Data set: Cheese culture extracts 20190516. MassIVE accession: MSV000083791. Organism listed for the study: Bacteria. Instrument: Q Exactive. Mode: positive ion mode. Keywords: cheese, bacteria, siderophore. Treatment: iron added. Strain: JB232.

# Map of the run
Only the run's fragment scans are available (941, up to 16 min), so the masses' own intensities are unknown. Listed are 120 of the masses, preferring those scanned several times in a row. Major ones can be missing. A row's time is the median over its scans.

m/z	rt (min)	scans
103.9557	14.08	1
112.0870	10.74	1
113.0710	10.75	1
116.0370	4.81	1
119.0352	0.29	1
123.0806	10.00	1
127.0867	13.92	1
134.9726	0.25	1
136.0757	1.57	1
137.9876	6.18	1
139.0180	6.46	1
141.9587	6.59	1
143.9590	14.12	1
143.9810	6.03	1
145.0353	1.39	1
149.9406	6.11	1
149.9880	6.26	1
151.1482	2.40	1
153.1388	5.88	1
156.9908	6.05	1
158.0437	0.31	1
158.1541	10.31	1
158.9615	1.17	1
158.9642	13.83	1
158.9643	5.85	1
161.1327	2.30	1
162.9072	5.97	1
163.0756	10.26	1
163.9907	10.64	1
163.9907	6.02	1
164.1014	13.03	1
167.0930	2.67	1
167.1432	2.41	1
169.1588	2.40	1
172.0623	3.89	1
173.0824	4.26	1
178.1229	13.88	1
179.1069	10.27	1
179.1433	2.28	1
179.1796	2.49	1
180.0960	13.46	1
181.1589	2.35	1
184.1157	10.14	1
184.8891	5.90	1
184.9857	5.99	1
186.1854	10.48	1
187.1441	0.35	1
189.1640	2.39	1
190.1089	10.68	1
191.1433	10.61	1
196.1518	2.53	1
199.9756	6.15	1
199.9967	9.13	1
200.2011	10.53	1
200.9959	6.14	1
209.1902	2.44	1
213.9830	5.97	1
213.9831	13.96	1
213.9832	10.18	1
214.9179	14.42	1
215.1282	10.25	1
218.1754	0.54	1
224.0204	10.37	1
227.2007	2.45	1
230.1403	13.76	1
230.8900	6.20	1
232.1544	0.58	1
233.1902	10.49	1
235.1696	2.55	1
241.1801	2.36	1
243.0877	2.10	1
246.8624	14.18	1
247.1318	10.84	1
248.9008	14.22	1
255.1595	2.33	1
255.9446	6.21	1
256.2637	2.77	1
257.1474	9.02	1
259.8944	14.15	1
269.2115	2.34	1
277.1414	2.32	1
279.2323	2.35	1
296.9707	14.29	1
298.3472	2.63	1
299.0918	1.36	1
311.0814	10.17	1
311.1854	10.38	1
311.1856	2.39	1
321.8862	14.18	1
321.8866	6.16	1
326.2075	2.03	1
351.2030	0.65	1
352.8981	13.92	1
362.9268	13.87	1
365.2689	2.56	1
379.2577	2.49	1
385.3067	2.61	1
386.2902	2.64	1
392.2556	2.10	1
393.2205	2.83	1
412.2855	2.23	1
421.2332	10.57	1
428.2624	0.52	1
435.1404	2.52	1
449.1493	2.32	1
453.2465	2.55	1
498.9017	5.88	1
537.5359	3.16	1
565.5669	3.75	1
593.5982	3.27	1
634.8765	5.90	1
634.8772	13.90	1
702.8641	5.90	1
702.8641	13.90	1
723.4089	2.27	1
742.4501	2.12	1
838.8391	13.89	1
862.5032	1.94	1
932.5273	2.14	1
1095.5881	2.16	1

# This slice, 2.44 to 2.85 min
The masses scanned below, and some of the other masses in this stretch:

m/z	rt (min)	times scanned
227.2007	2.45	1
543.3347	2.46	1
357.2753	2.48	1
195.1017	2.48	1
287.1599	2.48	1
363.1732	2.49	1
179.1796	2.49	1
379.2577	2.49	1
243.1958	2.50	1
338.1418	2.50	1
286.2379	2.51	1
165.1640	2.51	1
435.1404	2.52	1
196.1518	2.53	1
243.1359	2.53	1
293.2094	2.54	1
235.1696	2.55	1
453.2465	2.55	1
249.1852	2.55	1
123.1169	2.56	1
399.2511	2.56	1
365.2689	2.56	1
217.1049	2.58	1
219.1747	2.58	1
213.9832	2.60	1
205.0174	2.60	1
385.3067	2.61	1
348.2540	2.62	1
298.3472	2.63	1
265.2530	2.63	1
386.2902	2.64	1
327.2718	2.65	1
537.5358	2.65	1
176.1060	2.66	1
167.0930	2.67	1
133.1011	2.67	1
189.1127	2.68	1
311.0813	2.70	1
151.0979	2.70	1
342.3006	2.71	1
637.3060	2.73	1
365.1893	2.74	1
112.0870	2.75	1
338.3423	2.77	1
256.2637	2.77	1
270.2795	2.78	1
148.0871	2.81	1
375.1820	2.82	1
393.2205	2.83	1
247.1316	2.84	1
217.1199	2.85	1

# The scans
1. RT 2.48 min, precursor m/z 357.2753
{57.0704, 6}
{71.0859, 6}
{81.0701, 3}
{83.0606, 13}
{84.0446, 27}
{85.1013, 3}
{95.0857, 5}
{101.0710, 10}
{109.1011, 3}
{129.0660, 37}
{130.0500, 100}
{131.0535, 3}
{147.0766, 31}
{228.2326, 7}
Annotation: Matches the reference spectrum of Gln-C14:0. Formula C19H36N2O4, ion [M+H]+, structure CCCCCCCCCCCCCC(=O)NC(CCC(N)=O)C(=O)O. Chain isomers are possible.
Peak formulas, by exact mass: 81.0701 = C6H9+; 83.0606 = C4H7N2+; 84.0446 = C4H6NO+; 85.1013 = C6H13+; 95.0857 = C7H11+; 101.0710 = C4H9N2O+; 109.1011 = C8H13+; 129.0660 = C5H9N2O2+; 130.0500 = C5H8NO3+; 147.0766 = C5H11N2O3+; 228.2326 = C14H30NO+

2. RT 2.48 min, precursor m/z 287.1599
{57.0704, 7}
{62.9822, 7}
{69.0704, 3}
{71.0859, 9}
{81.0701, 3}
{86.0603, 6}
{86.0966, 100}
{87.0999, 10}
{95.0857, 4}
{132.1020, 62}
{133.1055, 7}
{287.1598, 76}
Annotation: Small ions: 132.1020 C6H14NO2+, 86.0966 C5H12N+, 86.0603 C4H8NO+, 71.0859 C5H11+, 57.0704 C4H9+. Commonly read as 86.0966 (leucine or isoleucine immonium), though other structures fit. Candidate ion formulas, none certain: C13H23N2O5+ 0.28. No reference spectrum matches.

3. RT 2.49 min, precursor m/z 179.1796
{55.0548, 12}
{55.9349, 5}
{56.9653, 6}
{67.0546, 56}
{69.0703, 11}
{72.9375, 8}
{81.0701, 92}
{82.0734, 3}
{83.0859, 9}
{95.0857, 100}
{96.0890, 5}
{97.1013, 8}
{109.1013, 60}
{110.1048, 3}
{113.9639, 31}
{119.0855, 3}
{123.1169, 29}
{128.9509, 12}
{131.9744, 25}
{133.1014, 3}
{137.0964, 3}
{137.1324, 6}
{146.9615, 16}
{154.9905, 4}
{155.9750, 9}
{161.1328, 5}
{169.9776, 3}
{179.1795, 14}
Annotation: Composition C13H23+; not identified further.
Peak formulas, by exact mass: 55.0548 = C4H7+; 67.0546 = C5H7+; 69.0703 = C5H9+; 81.0701 = C6H9+; 83.0859 = C6H11+; 95.0857 = C7H11+; 97.1013 = C7H13+; 109.1013 = C8H13+; 123.1169 = C9H15+; 137.1324 = C10H17+; 179.1795 = C13H23+ precursor

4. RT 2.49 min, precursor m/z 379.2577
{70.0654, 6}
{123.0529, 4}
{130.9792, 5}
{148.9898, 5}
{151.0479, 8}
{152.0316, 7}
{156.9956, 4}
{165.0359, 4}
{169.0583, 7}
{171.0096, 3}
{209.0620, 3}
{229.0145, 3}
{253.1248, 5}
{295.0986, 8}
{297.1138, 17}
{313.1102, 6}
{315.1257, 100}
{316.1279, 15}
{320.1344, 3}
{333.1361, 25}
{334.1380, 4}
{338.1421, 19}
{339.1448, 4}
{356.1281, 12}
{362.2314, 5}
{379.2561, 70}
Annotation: Appears at about the same time as scan 1, and together they fit one molecule, C19H36N2O4, as [M+H]+ there and [M+Na]+ here. So this ion is probably C19H36N2NaO4+.

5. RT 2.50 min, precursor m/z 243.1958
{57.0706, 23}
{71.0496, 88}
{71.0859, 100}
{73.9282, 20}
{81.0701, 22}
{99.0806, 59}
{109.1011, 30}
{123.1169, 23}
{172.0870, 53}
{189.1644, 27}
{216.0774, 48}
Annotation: Likely formula C14H26O3 ([M+H]+, ion C14H27O3+).
Peak formulas, by exact mass: 57.0706 = C4H9+; 71.0496 = C4H7O+; 71.0859 = C5H11+; 81.0701 = C6H9+; 99.0806 = C6H11O+; 109.1011 = C8H13+; 123.1169 = C9H15+; 189.1644 = C14H21+

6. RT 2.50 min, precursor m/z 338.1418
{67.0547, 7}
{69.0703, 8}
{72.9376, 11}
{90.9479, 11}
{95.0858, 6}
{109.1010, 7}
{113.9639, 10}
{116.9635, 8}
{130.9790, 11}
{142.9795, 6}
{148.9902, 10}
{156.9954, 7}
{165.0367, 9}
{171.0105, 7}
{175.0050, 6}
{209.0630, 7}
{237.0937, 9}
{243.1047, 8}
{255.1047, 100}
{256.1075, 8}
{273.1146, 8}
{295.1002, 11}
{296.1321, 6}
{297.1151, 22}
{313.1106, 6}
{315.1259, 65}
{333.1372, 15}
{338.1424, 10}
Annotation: Small ions: 109.1010 C8H13+, 95.0858 C7H11+, 69.0703 C5H9+, 67.0547 C5H7+. Formula: undetermined. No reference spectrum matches.

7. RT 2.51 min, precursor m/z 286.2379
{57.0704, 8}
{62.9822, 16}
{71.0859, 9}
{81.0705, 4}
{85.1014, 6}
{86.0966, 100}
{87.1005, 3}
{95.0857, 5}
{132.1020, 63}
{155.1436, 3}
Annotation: [M+H]+ of C16H31NO3; a weak lead is 2-(decanoylamino)hexanoic acid, CCCCCCCCCC(=O)NC(CCCC)C(=O)O or something close to it. Likely class: Carboxylic acids and derivatives.
Peak formulas, by exact mass: 57.0704 = C4H9+; 71.0859 = C5H11+; 85.1014 = C6H13+; 86.0966 = C5H12N+; 95.0857 = C7H11+; 132.1020 = C6H14NO2+

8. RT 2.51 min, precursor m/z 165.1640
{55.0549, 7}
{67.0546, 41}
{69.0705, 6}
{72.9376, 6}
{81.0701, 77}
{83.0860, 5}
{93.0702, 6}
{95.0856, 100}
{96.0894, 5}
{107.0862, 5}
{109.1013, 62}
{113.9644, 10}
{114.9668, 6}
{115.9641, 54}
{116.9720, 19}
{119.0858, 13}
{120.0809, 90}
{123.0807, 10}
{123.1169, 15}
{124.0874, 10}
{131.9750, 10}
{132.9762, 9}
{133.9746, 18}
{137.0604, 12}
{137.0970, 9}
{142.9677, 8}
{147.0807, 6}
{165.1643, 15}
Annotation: Losses from the precursor: C3H6 to 123.1169, C4H8 to 109.1013. Small ions: 123.1169 C9H15+, 109.1013 C8H13+, 107.0862 C8H11+, 95.0856 C7H11+, 93.0702 C7H9+, 83.0860 C6H11+, 81.0701 C6H9+, 69.0705 C5H9+, 67.0546 C5H7+, 55.0549 C4H7+. Formula: undetermined. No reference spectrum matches.

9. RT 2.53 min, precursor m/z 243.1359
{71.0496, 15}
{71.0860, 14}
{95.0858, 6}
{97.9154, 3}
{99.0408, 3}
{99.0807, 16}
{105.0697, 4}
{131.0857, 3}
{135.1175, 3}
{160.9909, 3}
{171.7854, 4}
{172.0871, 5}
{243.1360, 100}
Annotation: Small ions: 172.0871 C10H10N3+, 135.1175 C10H15+, 131.0857 C10H11+, 105.0697 C8H9+, 99.0807 C6H11O+, 95.0858 C7H11+, 71.0860 C5H11+, 71.0496 C4H7O+. Candidate ion formulas, none certain: C14H20NaO2+ 0.14. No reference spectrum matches.

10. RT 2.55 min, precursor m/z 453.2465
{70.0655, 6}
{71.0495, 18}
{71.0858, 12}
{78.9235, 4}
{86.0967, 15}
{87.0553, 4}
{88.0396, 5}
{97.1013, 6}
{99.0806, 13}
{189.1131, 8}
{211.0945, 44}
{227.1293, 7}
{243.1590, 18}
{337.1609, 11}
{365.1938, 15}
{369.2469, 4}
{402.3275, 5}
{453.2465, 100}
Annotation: Small ions: 99.0806 C6H11O+, 97.1013 C7H13+, 88.0396 C3H6NO2+, 87.0553 C3H7N2O+, 86.0967 C5H12N+, 71.0858 C5H11+, 71.0495 C4H7O+, 70.0655 C4H8N+. Commonly read as 86.0967 (leucine or isoleucine immonium), though other structures fit. Candidate ion formulas, none certain: C20H33N6O6+ 0.16. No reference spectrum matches.

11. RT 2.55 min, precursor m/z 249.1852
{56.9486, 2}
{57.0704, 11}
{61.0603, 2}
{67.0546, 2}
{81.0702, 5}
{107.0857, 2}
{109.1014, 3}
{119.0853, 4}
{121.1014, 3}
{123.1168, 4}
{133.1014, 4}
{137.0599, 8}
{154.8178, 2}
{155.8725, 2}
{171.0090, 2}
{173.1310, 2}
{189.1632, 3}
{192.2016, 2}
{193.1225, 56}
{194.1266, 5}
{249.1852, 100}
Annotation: Likely 3',5'-Bis(tert-butyl)-4'-hydroxyacetophenone, CC(=O)c1cc(C(C)(C)C)c(O)c(C(C)(C)C)c1 (C16H24O2, [M+H]+).
Peak formulas, by exact mass: 57.0704 = C4H9+ (piece *C(C)(C)C); 67.0546 = C5H7+; 81.0702 = C6H9+; 107.0857 = C8H11+; 109.1014 = C8H13+; 119.0853 = C9H11+; 121.1014 = C9H13+; 123.1168 = C9H15+; 133.1014 = C10H13+; 137.0599 = C8H9O2+; 189.1632 = C14H21+; 193.1225 = C12H17O2+ (piece *c1cc(C(C)=O)cc(C(C)(C)C)c1O); 249.1852 = C16H25O2+ precursor
Possible structures for C16H24O2 [M+H]+ (probability): 0.72 3',5'-Bis(tert-butyl)-4'-hydroxyacetophenone, CC(=O)c1cc(C(C)(C)C)c(O)c(C(C)(C)C)c1; 0.03 1-(3,5-ditert-butyl-2-hydroxyphenyl)ethanone, CC(=O)c1cc(C(C)(C)C)cc(C(C)(C)C)c1O; 0.03 7-tert-butyl-2,2,8-trimethyl-3,4-dihydrochromen-6-ol, Cc1c2c(cc(O)c1C(C)(C)C)CCC(C)(C)O2; 0.22 other

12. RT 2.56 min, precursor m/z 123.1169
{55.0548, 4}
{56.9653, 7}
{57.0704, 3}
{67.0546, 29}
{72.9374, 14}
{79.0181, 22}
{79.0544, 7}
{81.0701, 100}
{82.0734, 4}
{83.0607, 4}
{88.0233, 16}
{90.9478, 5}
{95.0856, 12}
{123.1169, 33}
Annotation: Composition C9H15+; not identified further.
Peak formulas, by exact mass: 55.0548 = C4H7+; 67.0546 = C5H7+; 79.0544 = C6H7+; 81.0701 = C6H9+; 95.0856 = C7H11+; 123.1169 = C9H15+ precursor

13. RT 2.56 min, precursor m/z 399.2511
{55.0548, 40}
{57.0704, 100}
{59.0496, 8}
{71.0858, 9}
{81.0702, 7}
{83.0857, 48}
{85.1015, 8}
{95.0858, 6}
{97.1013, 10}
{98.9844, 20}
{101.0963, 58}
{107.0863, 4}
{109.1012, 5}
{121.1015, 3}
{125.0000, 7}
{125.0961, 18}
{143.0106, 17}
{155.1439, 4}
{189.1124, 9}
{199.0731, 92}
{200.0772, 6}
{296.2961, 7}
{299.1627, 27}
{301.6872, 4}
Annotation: C18H39O7P, seen as [M+H]+; assigned to Tri(butoxyethyl)phosphate, CCCCOCCOP(=O)(OCCOCCCC)OCCOCCCC. Likely class: Organic phosphoric acids and derivatives.
Peak formulas, by exact mass: 55.0548 = C4H7+; 57.0704 = C4H9+ (piece *CCCC); 59.0496 = C3H7O+; 71.0858 = C5H11+; 81.0702 = C6H9+; 83.0857 = C6H11+; 85.1015 = C6H13+; 95.0858 = C7H11+; 97.1013 = C7H13+; 98.9844 = H4O4P+; 101.0963 = C6H13O+ (piece *CCOCCCC); 109.1012 = C8H13+; 125.0000 = C2H6O4P+; 125.0961 = C8H13O+; 143.0106 = C2H8O5P+; 189.1124 = C9H17O4+; 199.0731 = C6H16O5P+; 299.1627 = C12H28O6P+ (piece *OP(=O)(OCCOCCCC)OCCOCCCC)
Possible structures for C18H39O7P [M+H]+ (probability): 0.95 Tri(butoxyethyl)phosphate, CCCCOCCOP(=O)(OCCOCCCC)OCCOCCCC; 0.05 other

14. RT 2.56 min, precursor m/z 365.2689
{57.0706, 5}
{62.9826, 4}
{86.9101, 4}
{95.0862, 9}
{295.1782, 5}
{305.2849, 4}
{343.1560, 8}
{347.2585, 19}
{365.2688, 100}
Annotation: Likely formula C22H36O4 ([M+H]+, ion C22H37O4+).
Peak formulas, by exact mass: 57.0706 = C4H9+; 95.0862 = C7H11+; 347.2585 = C22H35O3+; 365.2688 = C22H37O4+ precursor
Possible structures for C22H36O4 [M+H]+ (probability): 0.30 2,4-dihydroxy-6-pentadecylbenzoic acid, CCCCCCCCCCCCCCCc1cc(O)cc(O)c1C(=O)O; 0.09 CC(C)CCC1=C(O)C(C)(CCC(C)C)C(=O)C(C(=O)CC(C)C)=C1O; 0.08 2,3-dihydroxy-4,5,6-tripentylbenzoic acid, CCCCCc1c(O)c(O)c(C(=O)O)c(CCCCC)c1CCCCC; 0.53 other

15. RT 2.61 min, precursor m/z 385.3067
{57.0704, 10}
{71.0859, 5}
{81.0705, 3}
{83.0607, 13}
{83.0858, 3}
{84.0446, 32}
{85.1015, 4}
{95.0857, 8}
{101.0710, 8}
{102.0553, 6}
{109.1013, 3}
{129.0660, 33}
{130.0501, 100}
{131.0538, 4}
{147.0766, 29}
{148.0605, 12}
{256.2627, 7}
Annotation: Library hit: Gln-C16:0; C21H40N2O4; [M+H]+; CCCCCCCCCCCCCCCC(=O)NC(CCC(N)=O)C(=O)O. Chain isomers are possible.
Peak formulas, by exact mass: 57.0704 = C4H9+; 71.0859 = C5H11+; 81.0705 = C6H9+; 83.0607 = C4H7N2+; 83.0858 = C6H11+; 84.0446 = C4H6NO+; 85.1015 = C6H13+; 95.0857 = C7H11+; 101.0710 = C4H9N2O+; 102.0553 = C4H8NO2+; 109.1013 = C8H13+; 129.0660 = C5H9N2O2+; 130.0501 = C5H8NO3+; 147.0766 = C5H11N2O3+

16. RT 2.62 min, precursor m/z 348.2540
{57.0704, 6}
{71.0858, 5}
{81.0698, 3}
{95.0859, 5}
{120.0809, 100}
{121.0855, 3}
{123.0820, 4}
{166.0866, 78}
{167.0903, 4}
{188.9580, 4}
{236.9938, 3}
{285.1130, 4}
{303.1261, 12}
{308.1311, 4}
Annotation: Neutral formula C21H33NO3 ([M+H]+); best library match N-Dodecanoylphenylalanine, SMILES CCCCCCCCCCCC(=O)NC(Cc1ccccc1)C(=O)O. Branching and double-bond position are not determined by this spectrum.
Peak formulas, by exact mass: 57.0704 = C4H9+; 71.0858 = C5H11+; 81.0698 = C6H9+; 95.0859 = C7H11+; 120.0809 = C8H10N+; 166.0866 = C9H12NO2+

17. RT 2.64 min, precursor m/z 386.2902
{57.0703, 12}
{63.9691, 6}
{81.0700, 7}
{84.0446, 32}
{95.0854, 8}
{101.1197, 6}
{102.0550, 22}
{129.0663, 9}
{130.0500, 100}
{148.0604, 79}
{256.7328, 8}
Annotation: C21H39NO5, [M+H]+, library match (level 2). SMILES CCCCCCCCCCCCCCCC(=O)NC(CCC(=O)O)C(=O)O The spectrum does not place double bonds or branches.
Peak formulas, by exact mass: 81.0700 = C6H9+; 84.0446 = C4H6NO+; 95.0854 = C7H11+; 102.0550 = C4H8NO2+; 130.0500 = C5H8NO3+; 148.0604 = C5H10NO4+

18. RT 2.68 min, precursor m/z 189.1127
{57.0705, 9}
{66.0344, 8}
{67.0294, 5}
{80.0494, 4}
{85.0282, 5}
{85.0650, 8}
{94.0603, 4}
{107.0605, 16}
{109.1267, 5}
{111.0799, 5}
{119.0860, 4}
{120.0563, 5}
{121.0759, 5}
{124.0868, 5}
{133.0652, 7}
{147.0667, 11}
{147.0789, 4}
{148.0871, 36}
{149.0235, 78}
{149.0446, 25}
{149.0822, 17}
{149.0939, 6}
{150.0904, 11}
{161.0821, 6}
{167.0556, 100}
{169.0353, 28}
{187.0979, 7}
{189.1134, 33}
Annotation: Losses from the precursor: C3H6 to 147.0667. Small ions: 161.0821 C8H9N4+, 149.0822 C7H9N4+, 148.0871 C8H10N3+, 147.0667 C7H7N4+, 107.0605 C6H7N2+, 85.0650 C5H9O+, 85.0282 C4H5O2+, 66.0344 C4H4N+, 57.0705 C4H9+. Formula: undetermined. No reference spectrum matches.

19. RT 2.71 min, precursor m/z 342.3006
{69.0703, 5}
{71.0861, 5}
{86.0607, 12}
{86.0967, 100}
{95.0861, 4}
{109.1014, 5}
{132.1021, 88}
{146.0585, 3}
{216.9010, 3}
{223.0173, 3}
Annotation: Neutral formula C20H39NO3 ([M+H]+); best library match Leu-C14:0, SMILES CCCCCCCCCCCCCC(=O)NC(CC(C)C)C(=O)O. Chain, branch and double-bond positions are not determined.
Peak formulas, by exact mass: 69.0703 = C5H9+; 71.0861 = C5H11+; 86.0607 = C4H8NO+; 86.0967 = C5H12N+; 95.0861 = C7H11+; 109.1014 = C8H13+; 132.1021 = C6H14NO2+

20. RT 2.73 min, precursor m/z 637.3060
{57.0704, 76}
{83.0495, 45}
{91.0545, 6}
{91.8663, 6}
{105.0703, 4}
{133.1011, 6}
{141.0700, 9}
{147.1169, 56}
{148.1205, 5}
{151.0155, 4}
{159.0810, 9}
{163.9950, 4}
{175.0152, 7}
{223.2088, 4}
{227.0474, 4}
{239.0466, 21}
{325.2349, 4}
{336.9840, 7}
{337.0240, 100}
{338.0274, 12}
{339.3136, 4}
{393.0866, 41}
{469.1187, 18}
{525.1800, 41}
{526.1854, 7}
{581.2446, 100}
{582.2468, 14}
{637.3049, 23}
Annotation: Tentative composition C33H51O8P2+.
Peak formulas, by exact mass: 57.0704 = C4H9+; 83.0495 = C5H7O+; 91.0545 = C7H7+; 105.0703 = C8H9+; 133.1011 = C10H13+; 141.0700 = C11H9+; 147.1169 = C11H15+; 151.0155 = C4H8O4P+; 159.0810 = C11H11O+; 175.0152 = C6H8O4P+; 227.0474 = C10H12O4P+; 239.0466 = C11H12O4P+; 337.0240 = C11H15O8P2+; 393.0866 = C15H23O8P2+; 469.1187 = C21H27O8P2+; 525.1800 = C25H35O8P2+; 581.2446 = C29H43O8P2+; 637.3049 = C33H51O8P2+ precursor
Possible structures for C33H50O8P2 [M+H]+ (probability): 0.49 CC(C)(C)c1ccc(OP2(=O)OCC3(CO2)COP(=O)(Oc2ccc(C(C)(C)C)cc2C(C)(C)C)OC3)c(C(C)(C)C)c1; 0.51 other

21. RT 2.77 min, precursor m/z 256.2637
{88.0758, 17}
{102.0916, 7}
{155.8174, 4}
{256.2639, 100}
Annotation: Likely formula C16H33NO ([M+H]+, ion C16H34NO+).
Peak formulas, by exact mass: 88.0758 = C4H10NO+; 102.0916 = C5H12NO+; 256.2639 = C16H34NO+ precursor
Possible structures for C16H33NO [M+H]+ (probability): 0.34 Palmitamide, CCCCCCCCCCCCCCCC(N)=O; 0.10 4-Dodecylmorpholine, CCCCCCCCCCCCN1CCOCC1; 0.05 N-(12-methyltridecyl)acetamide, CC(=O)NCCCCCCCCCCCC(C)C; 0.03 N-methylpentadecanamide, CCCCCCCCCCCCCCC(=O)NC; 0.48 other

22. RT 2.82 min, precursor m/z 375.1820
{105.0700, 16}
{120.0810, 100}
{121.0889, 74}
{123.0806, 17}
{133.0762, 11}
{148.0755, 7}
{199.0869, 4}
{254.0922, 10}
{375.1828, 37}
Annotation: Likely formula C22H22N4O2 ([M+H]+, ion C22H23N4O2+).
Peak formulas, by exact mass: 105.0700 = C8H9+; 120.0810 = C8H10N+; 121.0889 = C8H11N+•; 123.0806 = C8H11O+; 133.0762 = C8H9N2+; 148.0755 = C9H10NO+; 254.0922 = C14H12N3O2+; 375.1828 = C22H23N4O2+ precursor
Possible structures for C22H22N4O2 [M+H]+ (probability): 0.10 4,6-bis[(2,4-dimethylphenyl)diazenyl]benzene-1,3-diol, Cc1ccc(N=Nc2cc(N=Nc3ccc(C)cc3C)c(O)cc2O)c(C)c1; 0.10 Cc1ccc(NN=c2ccc(=O)c(=NNc3ccc(C)cc3C)c2=O)c(C)c1; 0.80 other

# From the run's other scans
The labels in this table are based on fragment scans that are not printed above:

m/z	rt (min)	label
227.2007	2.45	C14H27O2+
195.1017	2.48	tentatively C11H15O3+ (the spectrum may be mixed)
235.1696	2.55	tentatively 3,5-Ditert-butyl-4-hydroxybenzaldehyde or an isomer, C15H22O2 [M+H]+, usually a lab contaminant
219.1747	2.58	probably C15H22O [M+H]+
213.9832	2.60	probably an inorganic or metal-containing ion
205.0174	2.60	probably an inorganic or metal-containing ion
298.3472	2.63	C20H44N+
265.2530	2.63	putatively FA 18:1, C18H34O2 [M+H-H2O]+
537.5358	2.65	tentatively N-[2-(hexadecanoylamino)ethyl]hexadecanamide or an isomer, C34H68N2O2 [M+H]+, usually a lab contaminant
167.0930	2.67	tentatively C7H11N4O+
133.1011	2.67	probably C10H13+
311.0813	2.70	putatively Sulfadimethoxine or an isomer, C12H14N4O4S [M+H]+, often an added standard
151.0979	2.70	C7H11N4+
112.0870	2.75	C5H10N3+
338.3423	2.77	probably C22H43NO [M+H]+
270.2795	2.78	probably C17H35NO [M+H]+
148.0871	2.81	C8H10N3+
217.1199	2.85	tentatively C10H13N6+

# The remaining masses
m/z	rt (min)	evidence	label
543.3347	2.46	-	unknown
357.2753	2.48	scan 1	putatively Gln-C14:0 or an isomer, C19H36N2O4 [M+H]+
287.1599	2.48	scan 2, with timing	probably [M+2Na-H]+ of the molecule that gives 243.1958 (C14H26O3)
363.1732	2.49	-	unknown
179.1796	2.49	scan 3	C13H23+
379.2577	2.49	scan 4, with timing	probably [M+Na]+ of the molecule that gives 357.2753 (putatively Gln-C14:0 or an isomer)
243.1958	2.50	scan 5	probably C14H26O3 [M+H]+
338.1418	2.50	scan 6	unknown
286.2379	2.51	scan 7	tentatively 2-(decanoylamino)hexanoic acid or an isomer, C16H31NO3 [M+H]+
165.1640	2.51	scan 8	unknown
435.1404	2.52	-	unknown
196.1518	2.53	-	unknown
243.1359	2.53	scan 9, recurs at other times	unknown (perhaps background, or a peak's tail)
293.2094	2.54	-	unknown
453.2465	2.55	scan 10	unknown
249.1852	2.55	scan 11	likely 3',5'-Bis(tert-butyl)-4'-hydroxyacetophenone, C16H24O2 [M+H]+, usually a lab contaminant
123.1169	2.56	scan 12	C9H15+
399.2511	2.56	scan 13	Tri(butoxyethyl)phosphate, C18H39O7P [M+H]+, usually a lab contaminant
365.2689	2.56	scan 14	probably C22H36O4 [M+H]+
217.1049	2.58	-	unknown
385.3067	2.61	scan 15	putatively Gln-C16:0 or an isomer, C21H40N2O4 [M+H]+
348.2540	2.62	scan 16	putatively N-Dodecanoylphenylalanine or an isomer, C21H33NO3 [M+H]+
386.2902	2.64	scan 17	putatively CCCCCCCCCCCCCCCC(=O)NC(CCC(=O)O)C(=O)O or an isomer, C21H39NO5 [M+H]+
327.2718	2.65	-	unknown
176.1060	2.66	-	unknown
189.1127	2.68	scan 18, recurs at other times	unknown (perhaps background, or a peak's tail)
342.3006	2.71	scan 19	putatively Leu-C14:0 or an isomer, C20H39NO3 [M+H]+
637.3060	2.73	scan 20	tentatively C33H51O8P2+
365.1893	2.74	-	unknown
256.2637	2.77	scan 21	probably C16H33NO [M+H]+
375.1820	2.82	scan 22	probably C22H22N4O2 [M+H]+
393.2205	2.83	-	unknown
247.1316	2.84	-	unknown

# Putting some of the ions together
- At 2.48 min, 2 masses probably come from one molecule, putatively Gln-C14:0 or an isomer (C19H36N2O4): 357.2753 [M+H]+ and 379.2577 [M+Na]+.
- At 2.50 min, 2 masses probably come from one molecule, C14H26O3: 243.1958 [M+H]+ and 287.1599 [M+2Na-H]+.